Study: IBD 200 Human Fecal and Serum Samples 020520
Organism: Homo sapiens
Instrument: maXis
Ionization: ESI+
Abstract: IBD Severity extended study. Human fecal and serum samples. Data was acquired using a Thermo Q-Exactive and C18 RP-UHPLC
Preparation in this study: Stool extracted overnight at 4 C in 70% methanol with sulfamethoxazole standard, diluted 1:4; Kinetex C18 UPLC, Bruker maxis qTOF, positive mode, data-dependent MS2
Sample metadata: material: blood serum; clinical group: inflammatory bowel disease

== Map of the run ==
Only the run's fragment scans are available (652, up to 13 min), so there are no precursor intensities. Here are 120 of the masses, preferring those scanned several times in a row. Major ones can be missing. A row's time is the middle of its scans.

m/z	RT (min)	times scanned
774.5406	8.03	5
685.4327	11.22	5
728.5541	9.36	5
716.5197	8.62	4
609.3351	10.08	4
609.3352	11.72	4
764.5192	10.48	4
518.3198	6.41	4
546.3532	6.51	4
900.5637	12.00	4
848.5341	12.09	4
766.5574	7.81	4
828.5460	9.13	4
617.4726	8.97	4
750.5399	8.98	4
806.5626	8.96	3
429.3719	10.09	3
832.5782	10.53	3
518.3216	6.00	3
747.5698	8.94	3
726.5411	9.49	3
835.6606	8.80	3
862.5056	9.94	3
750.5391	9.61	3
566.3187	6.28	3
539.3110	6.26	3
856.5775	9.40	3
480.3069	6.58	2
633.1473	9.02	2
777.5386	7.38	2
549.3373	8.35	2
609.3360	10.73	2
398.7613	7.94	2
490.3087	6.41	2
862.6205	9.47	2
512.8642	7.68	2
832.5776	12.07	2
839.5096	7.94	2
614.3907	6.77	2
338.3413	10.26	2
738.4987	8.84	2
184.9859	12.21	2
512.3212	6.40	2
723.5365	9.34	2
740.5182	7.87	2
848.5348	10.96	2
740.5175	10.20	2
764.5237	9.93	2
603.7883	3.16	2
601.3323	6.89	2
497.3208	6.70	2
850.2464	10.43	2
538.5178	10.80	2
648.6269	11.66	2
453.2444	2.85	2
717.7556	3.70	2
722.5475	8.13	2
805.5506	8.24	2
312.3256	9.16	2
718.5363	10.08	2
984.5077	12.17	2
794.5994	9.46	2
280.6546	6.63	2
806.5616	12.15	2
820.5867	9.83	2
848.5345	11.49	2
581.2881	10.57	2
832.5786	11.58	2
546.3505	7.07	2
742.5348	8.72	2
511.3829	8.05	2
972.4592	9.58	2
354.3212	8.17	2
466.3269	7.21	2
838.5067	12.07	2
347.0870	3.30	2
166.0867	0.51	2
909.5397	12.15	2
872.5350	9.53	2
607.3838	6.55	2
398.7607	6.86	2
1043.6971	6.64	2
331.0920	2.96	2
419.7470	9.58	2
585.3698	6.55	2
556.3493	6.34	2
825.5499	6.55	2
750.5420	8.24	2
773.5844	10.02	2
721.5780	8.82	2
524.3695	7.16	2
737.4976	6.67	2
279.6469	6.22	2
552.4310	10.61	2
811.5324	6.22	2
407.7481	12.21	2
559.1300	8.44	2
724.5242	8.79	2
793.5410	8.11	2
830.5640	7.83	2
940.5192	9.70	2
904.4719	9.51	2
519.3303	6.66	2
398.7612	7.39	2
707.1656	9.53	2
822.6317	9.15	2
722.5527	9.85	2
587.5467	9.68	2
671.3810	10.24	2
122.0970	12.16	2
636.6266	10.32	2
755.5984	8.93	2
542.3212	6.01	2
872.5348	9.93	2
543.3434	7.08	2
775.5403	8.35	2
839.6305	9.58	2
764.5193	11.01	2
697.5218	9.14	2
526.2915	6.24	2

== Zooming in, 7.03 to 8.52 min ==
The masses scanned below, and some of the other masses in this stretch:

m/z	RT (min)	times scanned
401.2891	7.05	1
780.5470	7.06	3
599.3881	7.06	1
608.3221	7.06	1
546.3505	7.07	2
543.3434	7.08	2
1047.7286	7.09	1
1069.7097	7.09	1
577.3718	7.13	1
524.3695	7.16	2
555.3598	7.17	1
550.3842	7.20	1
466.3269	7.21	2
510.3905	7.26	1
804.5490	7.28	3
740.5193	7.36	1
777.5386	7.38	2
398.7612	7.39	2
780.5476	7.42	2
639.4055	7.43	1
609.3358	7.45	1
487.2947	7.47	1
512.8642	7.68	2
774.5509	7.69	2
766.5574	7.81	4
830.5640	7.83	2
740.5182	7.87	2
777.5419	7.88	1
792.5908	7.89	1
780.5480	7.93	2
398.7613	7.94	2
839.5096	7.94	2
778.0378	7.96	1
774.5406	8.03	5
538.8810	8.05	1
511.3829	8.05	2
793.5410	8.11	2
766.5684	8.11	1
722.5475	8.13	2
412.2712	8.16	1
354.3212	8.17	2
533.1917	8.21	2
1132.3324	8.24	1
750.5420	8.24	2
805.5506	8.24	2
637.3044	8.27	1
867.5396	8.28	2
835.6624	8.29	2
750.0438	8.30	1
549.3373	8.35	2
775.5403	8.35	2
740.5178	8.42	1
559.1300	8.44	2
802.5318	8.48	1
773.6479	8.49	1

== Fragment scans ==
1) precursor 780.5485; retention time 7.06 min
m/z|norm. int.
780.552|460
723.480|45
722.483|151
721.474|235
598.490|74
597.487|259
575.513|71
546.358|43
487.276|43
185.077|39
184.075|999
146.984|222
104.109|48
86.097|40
Tentative composition C42H80NNaO8P+. Estimated probability 0.62. Likely class: Glycerophospholipids.
Peaks:
  86.097 = C5H12N+
  104.109 = C5H14NO+
  575.513 = C37H67O4+
  722.483 = C38H70NNaO8P+ (C4H10 lost)
  780.552 = C42H80NNaO8P+ precursor

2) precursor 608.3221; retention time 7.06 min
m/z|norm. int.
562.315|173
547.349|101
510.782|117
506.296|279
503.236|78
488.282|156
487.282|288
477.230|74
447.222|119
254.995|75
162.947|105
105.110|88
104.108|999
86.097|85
By mass alone: 104.108 C5H14NO+, 86.097 C5H12N+. Possible markers: 104.108 (choline).

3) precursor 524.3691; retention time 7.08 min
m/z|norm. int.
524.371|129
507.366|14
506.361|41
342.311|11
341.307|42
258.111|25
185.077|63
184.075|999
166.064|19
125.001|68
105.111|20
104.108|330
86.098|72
lysophosphatidylcholine; LPC 18:0; C26H54NO7P; [M+H]+.
Peaks:
  86.098 = C5H12N+
  104.108 = C5H14NO+
  125.001 = C2H6O4P+
  341.307 = C21H41O3+
  506.361 = C26H53NO6P+ (H2O lost)
  524.371 = C26H55NO7P+ precursor

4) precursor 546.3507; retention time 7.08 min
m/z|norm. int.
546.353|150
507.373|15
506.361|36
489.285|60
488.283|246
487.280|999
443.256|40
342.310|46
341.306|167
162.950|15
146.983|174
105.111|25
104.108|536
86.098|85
C26H54NO7P, seen as [M+Na]+: LPC 18:0. Compound class: lysophosphatidylcholine.
Peaks:
  86.098 = C5H12N+
  104.108 = C5H14NO+
  146.983 = C2H5NaO4P+
  341.306 = C21H41O3+
  487.280 = C23H45NaO7P+ (C3H9N lost)
  546.353 = C26H54NNaO7P+ precursor

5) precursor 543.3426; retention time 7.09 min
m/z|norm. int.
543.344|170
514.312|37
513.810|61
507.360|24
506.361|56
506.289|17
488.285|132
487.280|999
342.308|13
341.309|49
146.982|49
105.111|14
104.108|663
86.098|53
By mass alone: 104.108 C5H14NO+, 86.098 C5H12N+. Possible markers: 104.108 (choline).

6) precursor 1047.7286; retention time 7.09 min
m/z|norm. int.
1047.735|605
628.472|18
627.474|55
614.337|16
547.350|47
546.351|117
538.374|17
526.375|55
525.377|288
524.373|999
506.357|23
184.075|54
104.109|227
Comes out with scan 3, and the two masses fit one molecule, C26H54NO7P, as [M+H]+ there and [2M+H]+ here. The ion is then C52H109N2O14P2+.

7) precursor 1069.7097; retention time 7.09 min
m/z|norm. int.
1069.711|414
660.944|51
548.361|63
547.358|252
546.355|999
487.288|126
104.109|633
Appears at about the same time as scan 3, and together they fit one molecule, C26H54NO7P, as [M+H]+ there and [2M+Na]+ here. The ion is then C52H108N2NaO14P2+.

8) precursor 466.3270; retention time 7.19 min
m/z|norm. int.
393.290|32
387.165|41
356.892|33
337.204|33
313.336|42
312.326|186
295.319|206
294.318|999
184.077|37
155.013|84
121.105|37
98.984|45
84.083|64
Ion C23H49NO6P+, likely [M+H]+ of C23H48NO6P; structure open. Estimated probability 0.97. Likely class: Glycerophospholipids.
Peaks:
  84.083 = C5H10N+
  98.984 = H4O4P+
  294.318 = C20H40N+
  312.326 = C20H42NO+
Structure candidates for C23H48NO6P [M+H]+, most likely first:
  0.09 CCCCCCCCC=CCCCCCCCCNCCOP(=O)(O)OCC(O)CO (in silico)
  0.91 other

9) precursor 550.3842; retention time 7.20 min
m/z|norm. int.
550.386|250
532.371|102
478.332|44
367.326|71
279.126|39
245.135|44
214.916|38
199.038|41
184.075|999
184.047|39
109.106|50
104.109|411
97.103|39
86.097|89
Lipid: LPC 20:1 (C28H56NO7P, [M+H]+).
Peaks:
  86.097 = C5H12N+
  104.109 = C5H14NO+
  199.038 = C5H12O6P+
  245.135 = C19H17+
  367.326 = C23H43O3+
  478.332 = C24H49NO6P+ (C4H8O lost)
  550.386 = C28H57NO7P+ precursor

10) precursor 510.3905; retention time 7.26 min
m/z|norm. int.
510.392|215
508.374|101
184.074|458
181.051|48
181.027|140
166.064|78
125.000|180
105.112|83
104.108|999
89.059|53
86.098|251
Lipid LPC O-18:0 (C26H56NO6P, [M+H]+), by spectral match. Compound class: ether lysophosphatidylcholine.
Peaks:
  86.098 = C5H12N+
  104.108 = C5H14NO+
  125.000 = C2H6O4P+
  166.064 = C5H13NO3P+
  510.392 = C26H57NO6P+ precursor

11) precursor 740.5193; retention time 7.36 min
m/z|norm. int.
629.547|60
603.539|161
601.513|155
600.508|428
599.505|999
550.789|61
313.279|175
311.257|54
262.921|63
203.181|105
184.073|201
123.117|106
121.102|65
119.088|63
The ion is C41H75NO8P+. Estimated probability 1.00.
Peaks:
  119.088 = C9H11+
  121.102 = C9H13+
  123.117 = C9H15+
  203.181 = C15H23+
  603.539 = C39H71O4+

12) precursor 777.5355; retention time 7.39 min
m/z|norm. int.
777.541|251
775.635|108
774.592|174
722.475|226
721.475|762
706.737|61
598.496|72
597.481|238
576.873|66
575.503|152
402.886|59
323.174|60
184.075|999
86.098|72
Losses from the precursor: C6H12O6 to 597.481. By mass alone: 86.098 C5H12N+.

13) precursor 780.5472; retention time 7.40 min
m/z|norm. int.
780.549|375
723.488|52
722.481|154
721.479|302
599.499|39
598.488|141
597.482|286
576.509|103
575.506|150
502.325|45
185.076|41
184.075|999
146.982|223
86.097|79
Tentative composition C42H80NNaO8P+. Estimated probability 0.62. Likely class: Glycerophospholipids.
Peaks:
  86.097 = C5H12N+
  146.982 = C2H5NaO4P+
  721.479 = C39H71NaO8P+ (C3H9N lost)
  722.481 = C38H70NNaO8P+ (C4H10 lost)

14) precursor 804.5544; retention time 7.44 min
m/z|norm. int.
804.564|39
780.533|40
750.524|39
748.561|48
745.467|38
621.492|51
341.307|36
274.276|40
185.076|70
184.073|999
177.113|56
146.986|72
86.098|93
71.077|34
Lipid PC 38:7 (C46H78NO8P, [M+H]+); chains and positions are not fixed. Estimated probability 0.95.
Peaks:
  86.098 = C5H12N+
  146.986 = C4H4O4P+
  274.276 = C16H36NO2+
  804.564 = C46H79NO8P+ precursor

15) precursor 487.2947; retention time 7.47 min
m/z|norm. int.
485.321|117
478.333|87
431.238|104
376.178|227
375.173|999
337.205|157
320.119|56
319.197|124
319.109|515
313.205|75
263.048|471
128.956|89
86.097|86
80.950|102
Tentative composition C29H44O4P+. The call may need more than this one scan. Estimated probability 0.59.
Peaks:
  263.048 = C13H12O4P+
  319.109 = C17H20O4P+
  375.173 = C21H28O4P+
  431.238 = C25H36O4P+ (C4H8 lost)
Structure candidates for C29H43O4P [M+H]+, most likely first:
  0.24 CC(C)(C)c1cc2c(c(C(C)(C)C)c1)OP(=O)(O)Oc1c(cc(C(C)(C)C)cc1C(C)(C)C)C2
  0.03 CC(C)(C)c1ccc2c(C(C)(C)C)c1Cc1c(C(C)(C)C)ccc(c1C(C)(C)C)OP(=O)(O)O2
  0.73 other

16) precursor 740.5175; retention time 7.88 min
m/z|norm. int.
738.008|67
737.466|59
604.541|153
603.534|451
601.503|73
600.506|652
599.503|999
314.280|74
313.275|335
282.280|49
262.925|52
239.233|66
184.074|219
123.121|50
The ion is C41H75NO8P+. Estimated probability 0.99. Likely class: Glycerophospholipids.
Peaks:
  282.280 = C18H36NO+
  313.275 = C19H37O3+
  600.506 = C38H66NO4+
  601.503 = C35H70O5P+

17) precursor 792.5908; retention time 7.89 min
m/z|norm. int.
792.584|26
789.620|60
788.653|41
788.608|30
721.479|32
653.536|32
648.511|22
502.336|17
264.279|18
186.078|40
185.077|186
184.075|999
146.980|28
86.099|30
Ion C46H83NO7P+, likely [M+H]+ of C46H82NO7P; structure open. Estimated probability 0.87. Likely class: Glycerophospholipids.

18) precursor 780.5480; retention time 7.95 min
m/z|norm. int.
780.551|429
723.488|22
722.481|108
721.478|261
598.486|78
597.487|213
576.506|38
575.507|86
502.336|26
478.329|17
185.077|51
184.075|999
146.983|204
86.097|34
Tentative composition C42H80NNaO8P+. Estimated probability 0.62. Likely class: Glycerophospholipids.
Peaks:
  146.983 = C2H5NaO4P+
  721.478 = C39H71NaO8P+ (C3H9N lost)
  780.551 = C42H80NNaO8P+ precursor

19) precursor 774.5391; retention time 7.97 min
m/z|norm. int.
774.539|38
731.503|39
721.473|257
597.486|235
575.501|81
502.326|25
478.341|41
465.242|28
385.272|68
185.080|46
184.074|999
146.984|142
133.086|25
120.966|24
The ion is C45H77NO7P+. Estimated probability 0.91. Likely class: Glycerophospholipids.
Peaks:
  146.984 = C4H4O4P+

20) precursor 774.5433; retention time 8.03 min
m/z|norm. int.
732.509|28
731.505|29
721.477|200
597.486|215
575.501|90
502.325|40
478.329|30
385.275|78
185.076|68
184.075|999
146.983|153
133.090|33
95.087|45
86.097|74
The ion is C45H77NO7P+. Estimated probability 0.91. Likely class: Glycerophospholipids.
Peaks:
  86.097 = C5H12N+
  95.087 = C7H11+

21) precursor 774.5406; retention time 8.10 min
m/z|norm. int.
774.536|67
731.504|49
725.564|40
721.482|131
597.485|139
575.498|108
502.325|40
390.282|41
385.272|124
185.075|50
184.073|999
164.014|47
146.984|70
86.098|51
The ion is C45H77NO7P+. Estimated probability 0.91. Likely class: Glycerophospholipids.
Peaks:
  86.098 = C5H12N+
  731.504 = C43H72O7P+ (C2H5N lost)

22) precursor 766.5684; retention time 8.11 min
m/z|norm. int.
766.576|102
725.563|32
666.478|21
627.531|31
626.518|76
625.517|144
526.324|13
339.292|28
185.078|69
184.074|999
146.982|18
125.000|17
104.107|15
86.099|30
[M+H]+ of PC O-36:5, C44H80NO7P (rule-based lipid annotation).

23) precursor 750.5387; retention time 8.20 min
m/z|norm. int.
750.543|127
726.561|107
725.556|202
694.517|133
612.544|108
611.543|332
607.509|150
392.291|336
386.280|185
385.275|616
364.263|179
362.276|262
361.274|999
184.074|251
Ion C43H77NO7P+, likely [M+H]+ of C43H76NO7P; structure open. Estimated probability 0.95.
Peaks:
  361.274 = C23H37O3+
  364.263 = C18H39NO4P+
  750.543 = C43H77NO7P+ precursor

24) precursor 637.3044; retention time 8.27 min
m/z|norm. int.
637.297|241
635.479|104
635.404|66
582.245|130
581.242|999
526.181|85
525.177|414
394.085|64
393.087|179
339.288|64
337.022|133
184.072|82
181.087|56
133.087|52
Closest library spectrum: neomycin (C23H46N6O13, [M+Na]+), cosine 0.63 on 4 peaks; too weak to name it.

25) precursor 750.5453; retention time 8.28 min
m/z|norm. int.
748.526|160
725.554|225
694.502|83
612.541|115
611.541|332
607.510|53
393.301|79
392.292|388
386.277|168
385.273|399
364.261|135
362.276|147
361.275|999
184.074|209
Ion C43H77NO7P+, likely [M+H]+ of C43H76NO7P; structure open. Estimated probability 0.95. Likely class: Glycerophospholipids.
Peaks:
  361.275 = C23H37O3+
  364.261 = C18H39NO4P+
  385.273 = C18H42O6P+
  393.301 = C24H41O4+
  612.541 = C40H70NO3+

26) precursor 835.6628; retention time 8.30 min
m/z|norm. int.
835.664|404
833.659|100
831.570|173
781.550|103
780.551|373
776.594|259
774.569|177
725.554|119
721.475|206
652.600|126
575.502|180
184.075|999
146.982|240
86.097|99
The ion is C47H93N2NaO6P+. Estimated probability 0.93. Likely class: Sphingolipids.
Peaks:
  86.097 = C5H12N+
  776.594 = C44H84NNaO6P+ (C3H9N lost)
  835.664 = C47H93N2NaO6P+ precursor

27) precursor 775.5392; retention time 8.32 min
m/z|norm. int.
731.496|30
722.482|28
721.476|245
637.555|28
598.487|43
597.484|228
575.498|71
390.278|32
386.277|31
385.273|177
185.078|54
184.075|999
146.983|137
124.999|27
Tentative composition C45H77NO7P+. What was isolated is the M+1 isotope of that ion. Estimated probability 0.54.

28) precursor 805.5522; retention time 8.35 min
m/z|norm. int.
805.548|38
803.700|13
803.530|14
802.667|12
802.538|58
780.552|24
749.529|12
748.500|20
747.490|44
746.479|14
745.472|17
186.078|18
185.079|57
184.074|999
Likely the lipid PC 38:7 (C46H78NO8P, [M+H]+). What was isolated is the M+1 isotope of that ion. Estimated probability 0.86.

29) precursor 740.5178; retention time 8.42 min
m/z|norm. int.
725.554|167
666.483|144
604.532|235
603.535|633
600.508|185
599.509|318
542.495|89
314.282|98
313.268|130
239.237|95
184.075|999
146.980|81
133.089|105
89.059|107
Tentatively the lipid PE 36:4 (C41H74NO8P, [M+H]+). Estimated probability 0.61.
Peaks:
  599.509 = C39H67O4+

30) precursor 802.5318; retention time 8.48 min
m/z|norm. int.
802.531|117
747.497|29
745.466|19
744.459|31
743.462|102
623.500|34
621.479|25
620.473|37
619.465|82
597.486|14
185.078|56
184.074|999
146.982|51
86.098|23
The ion is C44H78NNaO8P+. Estimated probability 0.94. Likely class: Glycerophospholipids.
Peaks:
  146.982 = C2H5NaO4P+

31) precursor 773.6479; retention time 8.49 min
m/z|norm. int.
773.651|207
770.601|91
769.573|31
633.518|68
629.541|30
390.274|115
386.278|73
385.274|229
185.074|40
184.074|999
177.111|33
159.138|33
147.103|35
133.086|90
[M+H]+ of SM 39:1;O2, C44H89N2O6P (rule-based lipid annotation).

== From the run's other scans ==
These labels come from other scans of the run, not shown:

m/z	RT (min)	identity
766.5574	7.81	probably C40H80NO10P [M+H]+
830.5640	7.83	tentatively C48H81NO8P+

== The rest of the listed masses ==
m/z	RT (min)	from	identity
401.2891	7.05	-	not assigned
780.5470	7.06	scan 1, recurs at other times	tentatively C42H80NNaO8P+ (perhaps background, or a peak's tail)
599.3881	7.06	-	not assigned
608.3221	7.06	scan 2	not assigned
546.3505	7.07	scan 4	putatively LPC 18:0, C26H54NO7P [M+Na]+
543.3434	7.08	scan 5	not assigned
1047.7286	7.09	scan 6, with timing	probably [2M+H]+ of the molecule that gives 524.3695 (LPC 18:0)
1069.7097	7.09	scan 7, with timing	probably [2M+Na]+ of the molecule that gives 524.3695 (LPC 18:0)
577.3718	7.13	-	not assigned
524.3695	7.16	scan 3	LPC 18:0, C26H54NO7P [M+H]+
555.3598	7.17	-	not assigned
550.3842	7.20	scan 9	LPC 20:1, C28H56NO7P [M+H]+
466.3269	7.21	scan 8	probably C23H48NO6P [M+H]+
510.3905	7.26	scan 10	putatively LPC O-18:0, C26H56NO6P [M+H]+
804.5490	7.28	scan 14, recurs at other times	PC 38:7, C46H78NO8P [M+H]+ (perhaps background, or a peak's tail)
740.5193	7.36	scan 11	C41H75NO8P+
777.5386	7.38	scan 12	not assigned
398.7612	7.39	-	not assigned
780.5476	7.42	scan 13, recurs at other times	tentatively C42H80NNaO8P+ (perhaps background, or a peak's tail)
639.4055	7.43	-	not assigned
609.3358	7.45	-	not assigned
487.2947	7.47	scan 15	tentatively C29H44O4P+
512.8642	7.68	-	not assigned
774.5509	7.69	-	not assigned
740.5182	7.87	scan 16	C41H75NO8P+
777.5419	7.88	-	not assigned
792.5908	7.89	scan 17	probably C46H82NO7P [M+H]+
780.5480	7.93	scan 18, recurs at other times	tentatively C42H80NNaO8P+ (perhaps background, or a peak's tail)
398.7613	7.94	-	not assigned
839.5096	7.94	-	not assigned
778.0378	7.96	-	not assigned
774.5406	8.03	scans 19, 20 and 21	C45H77NO7P+
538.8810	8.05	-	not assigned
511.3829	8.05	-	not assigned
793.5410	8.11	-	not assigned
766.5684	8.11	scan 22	PC O-36:5, C44H80NO7P [M+H]+
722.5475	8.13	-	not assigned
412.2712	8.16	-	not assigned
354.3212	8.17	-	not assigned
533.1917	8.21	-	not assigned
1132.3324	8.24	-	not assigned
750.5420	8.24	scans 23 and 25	probably C43H76NO7P [M+H]+
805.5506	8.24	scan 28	perhaps an isotope peak of C46H79NO8P+
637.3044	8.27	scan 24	not assigned
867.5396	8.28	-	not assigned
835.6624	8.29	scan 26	C47H93N2NaO6P+
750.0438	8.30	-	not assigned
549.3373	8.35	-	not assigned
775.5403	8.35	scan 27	perhaps an isotope peak of C45H77NO7P+
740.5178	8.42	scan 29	tentatively PE 36:4, C41H74NO8P [M+H]+
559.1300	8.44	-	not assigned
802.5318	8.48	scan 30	C44H78NNaO8P+
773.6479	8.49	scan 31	SM 39:1;O2, C44H89N2O6P [M+H]+

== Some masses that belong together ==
- At 7.16 min, 3 masses probably come from one molecule, LPC 18:0 (C26H54NO7P): 524.3695 [M+H]+, 1047.7286 [2M+H]+ and 1069.7097 [2M+Na]+.